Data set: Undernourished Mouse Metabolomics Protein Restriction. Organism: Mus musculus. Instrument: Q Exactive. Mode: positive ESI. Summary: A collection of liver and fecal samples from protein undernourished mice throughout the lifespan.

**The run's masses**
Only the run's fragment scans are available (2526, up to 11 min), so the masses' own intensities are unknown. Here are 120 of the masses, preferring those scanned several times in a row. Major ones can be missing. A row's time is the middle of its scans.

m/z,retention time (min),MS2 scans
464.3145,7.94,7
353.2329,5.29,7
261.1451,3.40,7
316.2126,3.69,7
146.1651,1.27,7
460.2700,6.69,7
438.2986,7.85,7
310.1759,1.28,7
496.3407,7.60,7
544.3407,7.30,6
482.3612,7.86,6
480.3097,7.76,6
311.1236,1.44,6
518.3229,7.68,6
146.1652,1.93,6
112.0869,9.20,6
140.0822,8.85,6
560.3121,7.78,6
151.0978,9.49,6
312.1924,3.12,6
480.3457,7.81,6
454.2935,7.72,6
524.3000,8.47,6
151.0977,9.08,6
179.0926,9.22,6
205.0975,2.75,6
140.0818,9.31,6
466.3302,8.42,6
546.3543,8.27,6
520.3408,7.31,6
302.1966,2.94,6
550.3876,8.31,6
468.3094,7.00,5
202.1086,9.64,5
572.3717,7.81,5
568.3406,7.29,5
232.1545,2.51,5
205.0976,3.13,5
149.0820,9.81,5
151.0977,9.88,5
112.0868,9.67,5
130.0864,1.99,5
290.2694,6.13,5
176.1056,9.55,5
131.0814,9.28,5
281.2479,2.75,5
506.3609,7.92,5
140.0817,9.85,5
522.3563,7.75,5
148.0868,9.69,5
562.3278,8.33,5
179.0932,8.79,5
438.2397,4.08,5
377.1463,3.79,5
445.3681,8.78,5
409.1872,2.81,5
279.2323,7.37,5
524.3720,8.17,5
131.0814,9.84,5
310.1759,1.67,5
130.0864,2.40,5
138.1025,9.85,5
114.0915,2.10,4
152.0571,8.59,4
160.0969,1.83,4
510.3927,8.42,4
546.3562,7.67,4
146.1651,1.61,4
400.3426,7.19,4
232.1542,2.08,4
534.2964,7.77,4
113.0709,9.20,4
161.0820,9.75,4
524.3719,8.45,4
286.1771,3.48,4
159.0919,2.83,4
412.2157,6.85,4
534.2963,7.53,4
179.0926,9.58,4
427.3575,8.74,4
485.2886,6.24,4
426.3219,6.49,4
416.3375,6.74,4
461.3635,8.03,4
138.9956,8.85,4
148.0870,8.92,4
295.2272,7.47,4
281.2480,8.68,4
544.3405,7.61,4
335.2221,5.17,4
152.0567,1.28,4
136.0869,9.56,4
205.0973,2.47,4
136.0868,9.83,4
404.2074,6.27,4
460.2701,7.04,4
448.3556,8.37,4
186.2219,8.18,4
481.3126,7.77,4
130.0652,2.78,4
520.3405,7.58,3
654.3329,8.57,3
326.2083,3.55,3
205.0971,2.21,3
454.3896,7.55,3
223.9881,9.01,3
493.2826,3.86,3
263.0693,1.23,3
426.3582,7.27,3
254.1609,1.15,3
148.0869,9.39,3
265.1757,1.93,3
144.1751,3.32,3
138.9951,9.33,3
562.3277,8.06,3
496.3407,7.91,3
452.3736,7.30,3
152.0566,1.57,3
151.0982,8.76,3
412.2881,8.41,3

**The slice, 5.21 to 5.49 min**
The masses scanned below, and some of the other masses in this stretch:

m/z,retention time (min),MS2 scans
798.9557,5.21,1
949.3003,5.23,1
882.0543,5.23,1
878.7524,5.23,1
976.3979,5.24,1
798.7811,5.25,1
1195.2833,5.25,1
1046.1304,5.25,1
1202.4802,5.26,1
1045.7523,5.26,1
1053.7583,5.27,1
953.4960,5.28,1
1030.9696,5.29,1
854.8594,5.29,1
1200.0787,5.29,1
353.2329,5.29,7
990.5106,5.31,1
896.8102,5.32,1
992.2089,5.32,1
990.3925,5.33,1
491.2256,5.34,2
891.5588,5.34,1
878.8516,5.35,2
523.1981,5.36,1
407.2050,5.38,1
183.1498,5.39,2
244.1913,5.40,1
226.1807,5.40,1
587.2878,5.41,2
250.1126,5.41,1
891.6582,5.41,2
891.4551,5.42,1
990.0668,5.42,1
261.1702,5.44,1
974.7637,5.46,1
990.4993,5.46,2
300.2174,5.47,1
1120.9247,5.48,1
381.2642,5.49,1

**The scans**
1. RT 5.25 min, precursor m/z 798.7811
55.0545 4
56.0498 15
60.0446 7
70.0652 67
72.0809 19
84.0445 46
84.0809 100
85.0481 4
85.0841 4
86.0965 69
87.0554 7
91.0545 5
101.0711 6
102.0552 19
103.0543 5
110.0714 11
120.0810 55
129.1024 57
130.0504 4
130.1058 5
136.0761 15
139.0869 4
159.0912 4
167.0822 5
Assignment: By mass alone: 129.1024 C6H13N2O+, 120.0810 C8H10N+, 86.0965 C5H12N+, 84.0809 C5H10N+, 70.0652 C4H8N+. Possible markers: 120.0810 (phenylalanine immonium), 86.0965 (leucine or isoleucine immonium), 84.0809 (lysine or pipecolate immonium). No formula scored well. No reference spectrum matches.

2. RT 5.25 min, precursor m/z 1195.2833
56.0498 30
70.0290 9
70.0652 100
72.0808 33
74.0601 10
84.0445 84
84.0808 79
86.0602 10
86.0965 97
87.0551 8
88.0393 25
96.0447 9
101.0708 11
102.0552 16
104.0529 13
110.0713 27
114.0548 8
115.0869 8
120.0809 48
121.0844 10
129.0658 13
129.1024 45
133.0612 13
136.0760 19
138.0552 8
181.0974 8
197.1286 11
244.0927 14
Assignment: By mass alone: 120.0809 C8H10N+, 86.0965 C5H12N+, 84.0808 C5H10N+, 84.0445 C4H6NO+, 70.0652 C4H8N+. Possible markers: 120.0809 (phenylalanine immonium), 86.0965 (leucine or isoleucine immonium), 84.0808 (lysine or pipecolate immonium). No formula scored well. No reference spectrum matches.

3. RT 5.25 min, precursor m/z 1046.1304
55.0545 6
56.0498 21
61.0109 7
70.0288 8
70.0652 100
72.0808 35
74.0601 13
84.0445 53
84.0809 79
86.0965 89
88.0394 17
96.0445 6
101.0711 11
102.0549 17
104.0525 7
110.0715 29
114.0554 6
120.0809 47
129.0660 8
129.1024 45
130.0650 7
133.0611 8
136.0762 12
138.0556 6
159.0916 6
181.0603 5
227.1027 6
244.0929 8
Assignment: By mass alone: 120.0809 C8H10N+, 86.0965 C5H12N+, 84.0809 C5H10N+, 84.0445 C4H6NO+, 70.0652 C4H8N+. Possible markers: 120.0809 (phenylalanine immonium), 86.0965 (leucine or isoleucine immonium), 84.0809 (lysine or pipecolate immonium). No formula scored well. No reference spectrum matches.

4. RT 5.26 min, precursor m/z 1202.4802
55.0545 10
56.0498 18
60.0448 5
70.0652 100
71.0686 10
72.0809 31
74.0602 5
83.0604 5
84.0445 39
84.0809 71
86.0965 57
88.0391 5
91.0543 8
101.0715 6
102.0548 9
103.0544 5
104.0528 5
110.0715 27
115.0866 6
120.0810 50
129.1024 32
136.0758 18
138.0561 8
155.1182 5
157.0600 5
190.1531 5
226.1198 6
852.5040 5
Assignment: By mass alone: 120.0810 C8H10N+, 86.0965 C5H12N+, 84.0809 C5H10N+, 84.0445 C4H6NO+, 70.0652 C4H8N+. Possible markers: 120.0810 (phenylalanine immonium), 86.0965 (leucine or isoleucine immonium), 84.0809 (lysine or pipecolate immonium). No formula scored well. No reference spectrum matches.

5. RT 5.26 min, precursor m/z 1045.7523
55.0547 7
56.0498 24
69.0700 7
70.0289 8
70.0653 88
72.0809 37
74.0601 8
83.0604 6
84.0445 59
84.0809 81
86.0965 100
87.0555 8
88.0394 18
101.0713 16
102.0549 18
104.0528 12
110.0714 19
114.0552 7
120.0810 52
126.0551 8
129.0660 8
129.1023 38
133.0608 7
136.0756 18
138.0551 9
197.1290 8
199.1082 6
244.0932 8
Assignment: By mass alone: 120.0810 C8H10N+, 86.0965 C5H12N+, 84.0809 C5H10N+, 84.0445 C4H6NO+, 70.0653 C4H8N+. Possible markers: 120.0810 (phenylalanine immonium), 86.0965 (leucine or isoleucine immonium), 84.0809 (lysine or pipecolate immonium). No formula scored well. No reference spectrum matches.

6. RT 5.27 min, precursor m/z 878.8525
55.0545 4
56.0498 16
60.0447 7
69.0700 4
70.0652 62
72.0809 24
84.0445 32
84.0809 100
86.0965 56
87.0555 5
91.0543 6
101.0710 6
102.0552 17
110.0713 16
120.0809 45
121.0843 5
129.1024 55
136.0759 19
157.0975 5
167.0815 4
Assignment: By mass alone: 129.1024 C6H13N2O+, 120.0809 C8H10N+, 86.0965 C5H12N+, 84.0809 C5H10N+, 70.0652 C4H8N+. Possible markers: 120.0809 (phenylalanine immonium), 86.0965 (leucine or isoleucine immonium), 84.0809 (lysine or pipecolate immonium). No formula scored well. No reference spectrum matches.

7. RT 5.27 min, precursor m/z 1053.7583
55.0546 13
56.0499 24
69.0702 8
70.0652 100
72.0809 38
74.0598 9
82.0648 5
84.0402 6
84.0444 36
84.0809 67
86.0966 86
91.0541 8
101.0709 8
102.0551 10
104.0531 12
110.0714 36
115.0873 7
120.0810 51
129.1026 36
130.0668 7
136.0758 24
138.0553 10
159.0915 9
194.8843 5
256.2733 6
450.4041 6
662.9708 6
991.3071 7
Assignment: By mass alone: 120.0810 C8H10N+, 86.0966 C5H12N+, 84.0809 C5H10N+, 72.0809 C4H10N+, 70.0652 C4H8N+. Possible markers: 120.0810 (phenylalanine immonium), 86.0966 (leucine or isoleucine immonium), 84.0809 (lysine or pipecolate immonium). No formula scored well. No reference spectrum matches.

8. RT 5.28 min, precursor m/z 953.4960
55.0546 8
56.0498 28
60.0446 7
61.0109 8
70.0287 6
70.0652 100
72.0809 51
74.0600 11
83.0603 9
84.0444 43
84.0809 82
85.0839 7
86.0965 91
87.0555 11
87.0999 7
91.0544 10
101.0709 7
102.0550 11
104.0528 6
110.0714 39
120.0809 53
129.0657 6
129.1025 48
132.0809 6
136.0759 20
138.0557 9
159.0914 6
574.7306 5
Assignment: By mass alone: 120.0809 C8H10N+, 86.0965 C5H12N+, 84.0809 C5H10N+, 72.0809 C4H10N+, 70.0652 C4H8N+. Possible markers: 120.0809 (phenylalanine immonium), 86.0965 (leucine or isoleucine immonium), 84.0809 (lysine or pipecolate immonium). No formula scored well. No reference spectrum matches.

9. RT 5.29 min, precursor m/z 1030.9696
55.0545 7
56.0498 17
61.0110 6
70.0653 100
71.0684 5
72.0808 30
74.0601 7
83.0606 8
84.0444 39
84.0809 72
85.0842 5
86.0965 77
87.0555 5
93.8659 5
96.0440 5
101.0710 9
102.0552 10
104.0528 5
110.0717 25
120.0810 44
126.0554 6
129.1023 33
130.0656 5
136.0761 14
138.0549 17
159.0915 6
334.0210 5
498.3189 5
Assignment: By mass alone: 120.0810 C8H10N+, 86.0965 C5H12N+, 84.0809 C5H10N+, 84.0444 C4H6NO+, 70.0653 C4H8N+. Possible markers: 120.0810 (phenylalanine immonium), 86.0965 (leucine or isoleucine immonium), 84.0809 (lysine or pipecolate immonium). No formula scored well. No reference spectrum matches.

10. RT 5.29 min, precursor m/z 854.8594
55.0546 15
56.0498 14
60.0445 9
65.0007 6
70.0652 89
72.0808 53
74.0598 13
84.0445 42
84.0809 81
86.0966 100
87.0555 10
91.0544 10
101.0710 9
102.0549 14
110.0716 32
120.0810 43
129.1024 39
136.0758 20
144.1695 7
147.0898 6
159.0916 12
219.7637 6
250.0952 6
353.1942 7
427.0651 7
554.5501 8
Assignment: By mass alone: 120.0810 C8H10N+, 86.0966 C5H12N+, 84.0809 C5H10N+, 72.0808 C4H10N+, 70.0652 C4H8N+. Possible markers: 120.0810 (phenylalanine immonium), 86.0966 (leucine or isoleucine immonium), 84.0809 (lysine or pipecolate immonium). No formula scored well. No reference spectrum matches.

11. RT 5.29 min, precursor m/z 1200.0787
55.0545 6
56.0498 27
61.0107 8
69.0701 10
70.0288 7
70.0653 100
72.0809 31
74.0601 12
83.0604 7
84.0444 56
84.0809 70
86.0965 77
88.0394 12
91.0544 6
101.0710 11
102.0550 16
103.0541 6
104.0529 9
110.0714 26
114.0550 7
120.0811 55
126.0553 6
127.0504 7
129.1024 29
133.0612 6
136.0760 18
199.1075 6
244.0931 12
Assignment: By mass alone: 120.0811 C8H10N+, 86.0965 C5H12N+, 84.0809 C5H10N+, 84.0444 C4H6NO+, 70.0653 C4H8N+. Possible markers: 120.0811 (phenylalanine immonium), 86.0965 (leucine or isoleucine immonium), 84.0809 (lysine or pipecolate immonium). No formula scored well. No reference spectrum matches.

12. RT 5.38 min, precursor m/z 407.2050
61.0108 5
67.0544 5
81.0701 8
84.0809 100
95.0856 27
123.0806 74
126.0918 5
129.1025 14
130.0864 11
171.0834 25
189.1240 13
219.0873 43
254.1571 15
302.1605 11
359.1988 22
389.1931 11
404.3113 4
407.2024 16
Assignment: Fragment formulas: 219.0873 C10H19OS2+, 123.0806 C8H11O+, 84.0809 C5H10N+. C18H35N2O4S2+; most likely C18H34N2O4S2 as [M+H]+. No structure assigned. Confidence 0.92. Class: Carboxylic acids and derivatives.
Candidates for C18H34N2O4S2 [M+H]+, with the chance of each:
0.12 CSCCC(CCCCC(=O)NCCCCC(NC(C)=O)C(=O)O)SC (in silico)
0.88 something else

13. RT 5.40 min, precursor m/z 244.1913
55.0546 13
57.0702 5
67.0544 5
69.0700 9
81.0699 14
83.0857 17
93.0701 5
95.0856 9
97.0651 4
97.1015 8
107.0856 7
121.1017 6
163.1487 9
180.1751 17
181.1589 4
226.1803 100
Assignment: C13H26NO3+; most likely C13H25NO3 as [M+H]+. No structure assigned. Confidence 0.98. Class: Fatty Acyls.
Candidates for C13H25NO3 [M+H]+, with the chance of each:
0.21 13-amino-13-oxotridecanoic acid, NC(=O)CCCCCCCCCCCC(=O)O (in silico)
0.79 something else

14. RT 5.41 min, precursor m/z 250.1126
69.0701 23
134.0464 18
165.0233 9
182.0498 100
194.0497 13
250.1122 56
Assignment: Assigned product ions: 194.0497 C7H8N5S+, 182.0498 C6H8N5S+, 165.0233 C6H5N4S+, 134.0464 C5H4N5+, 69.0701 C5H9+. C11H16N5S+; most likely C11H15N5S as [M+H]+. No structure assigned. Confidence 0.96. Class: Imidazopyrimidines.
Candidates for C11H15N5S [M+H]+, with the chance of each:
0.34 N-(3-methylbut-2-enyl)-2-methylsulfanyl-7H-purin-6-amine, CSc1nc(NCC=C(C)C)c2[nH]cnc2n1
0.66 something else

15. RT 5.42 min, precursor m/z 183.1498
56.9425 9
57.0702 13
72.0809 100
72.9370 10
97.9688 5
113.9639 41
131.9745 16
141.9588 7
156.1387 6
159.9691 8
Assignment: Peaks explained: 156.1387 C9H18NO+, 72.0809 C4H10N+, 57.0702 C4H9+. C10H19N2O+; most likely C10H18N2O as [M+H]+. No structure assigned. Confidence 0.96.

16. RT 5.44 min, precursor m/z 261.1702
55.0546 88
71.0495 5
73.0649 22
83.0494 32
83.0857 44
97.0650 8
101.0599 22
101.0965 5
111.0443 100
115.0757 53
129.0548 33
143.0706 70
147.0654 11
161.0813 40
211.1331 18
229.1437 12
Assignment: Fragments: 143.0706 C7H11O3+, 115.0757 C6H11O2+, 111.0443 C6H7O2+, 55.0546 C4H7+. C13H25O5+; most likely C13H24O5 as [M+H]+. No structure assigned. Confidence 1.00.
Candidates for C13H24O5 [M+H]+, with the chance of each:
0.45 6-O-(6-hydroxyhexyl) 1-O-methyl hexanedioate, COC(=O)CCCCC(=O)OCCCCCCO
0.06 O=C(O)CCCCCC(=O)OCCCCCCO (in silico)
0.49 something else

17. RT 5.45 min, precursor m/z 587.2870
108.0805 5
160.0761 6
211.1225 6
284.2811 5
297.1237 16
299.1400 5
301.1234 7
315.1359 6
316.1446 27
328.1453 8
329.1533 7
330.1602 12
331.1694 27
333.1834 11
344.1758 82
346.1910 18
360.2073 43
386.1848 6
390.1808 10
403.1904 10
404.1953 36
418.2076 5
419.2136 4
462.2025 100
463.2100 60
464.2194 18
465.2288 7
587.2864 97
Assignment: C33H39N4O6+; most likely C33H38N4O6 as [M+H]+. No structure assigned. Confidence 0.91.

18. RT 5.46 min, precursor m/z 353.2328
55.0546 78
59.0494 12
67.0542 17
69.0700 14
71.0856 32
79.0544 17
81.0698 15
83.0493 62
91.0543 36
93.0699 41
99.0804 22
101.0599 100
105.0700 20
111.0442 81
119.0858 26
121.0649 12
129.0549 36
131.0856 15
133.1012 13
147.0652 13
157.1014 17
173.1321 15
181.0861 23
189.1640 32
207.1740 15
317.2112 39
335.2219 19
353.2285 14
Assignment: Fragment formulas: 111.0442 C6H7O2+, 101.0599 C5H9O2+, 83.0493 C5H7O+, 55.0546 C4H7+. Composition C20H33O5+; not identified further. Confidence 1.00.

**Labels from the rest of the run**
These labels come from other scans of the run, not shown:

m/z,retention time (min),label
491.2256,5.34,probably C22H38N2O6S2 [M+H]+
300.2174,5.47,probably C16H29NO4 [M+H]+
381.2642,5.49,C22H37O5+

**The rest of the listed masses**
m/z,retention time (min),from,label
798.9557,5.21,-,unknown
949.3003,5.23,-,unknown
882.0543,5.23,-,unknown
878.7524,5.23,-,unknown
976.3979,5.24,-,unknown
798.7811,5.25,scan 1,unknown
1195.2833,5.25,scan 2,unknown
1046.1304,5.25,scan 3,unknown
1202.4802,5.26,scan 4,unknown
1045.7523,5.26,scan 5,unknown
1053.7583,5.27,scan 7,unknown
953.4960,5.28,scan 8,unknown
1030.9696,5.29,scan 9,unknown
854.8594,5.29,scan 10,unknown
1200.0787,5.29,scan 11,unknown
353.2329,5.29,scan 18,C20H33O5+
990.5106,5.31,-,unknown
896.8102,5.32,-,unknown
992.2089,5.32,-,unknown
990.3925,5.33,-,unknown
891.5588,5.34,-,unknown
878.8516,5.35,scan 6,unknown
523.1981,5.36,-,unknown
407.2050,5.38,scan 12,probably C18H34N2O4S2 [M+H]+
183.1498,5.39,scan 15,probably C10H18N2O [M+H]+
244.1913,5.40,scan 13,probably C13H25NO3 [M+H]+
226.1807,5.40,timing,probably [M+H-H2O]+ of the molecule that gives 244.1913 (C13H25NO3)
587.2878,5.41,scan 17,probably C33H38N4O6 [M+H]+
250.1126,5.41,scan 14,probably C11H15N5S [M+H]+
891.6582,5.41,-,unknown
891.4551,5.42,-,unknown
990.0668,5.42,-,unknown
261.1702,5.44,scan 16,probably C13H24O5 [M+H]+
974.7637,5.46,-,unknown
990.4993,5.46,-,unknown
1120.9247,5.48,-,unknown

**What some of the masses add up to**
- At 5.40 min, 2 masses probably come from one molecule, C13H25NO3: 244.1913 [M+H]+ and 226.1807 [M+H-H2O]+.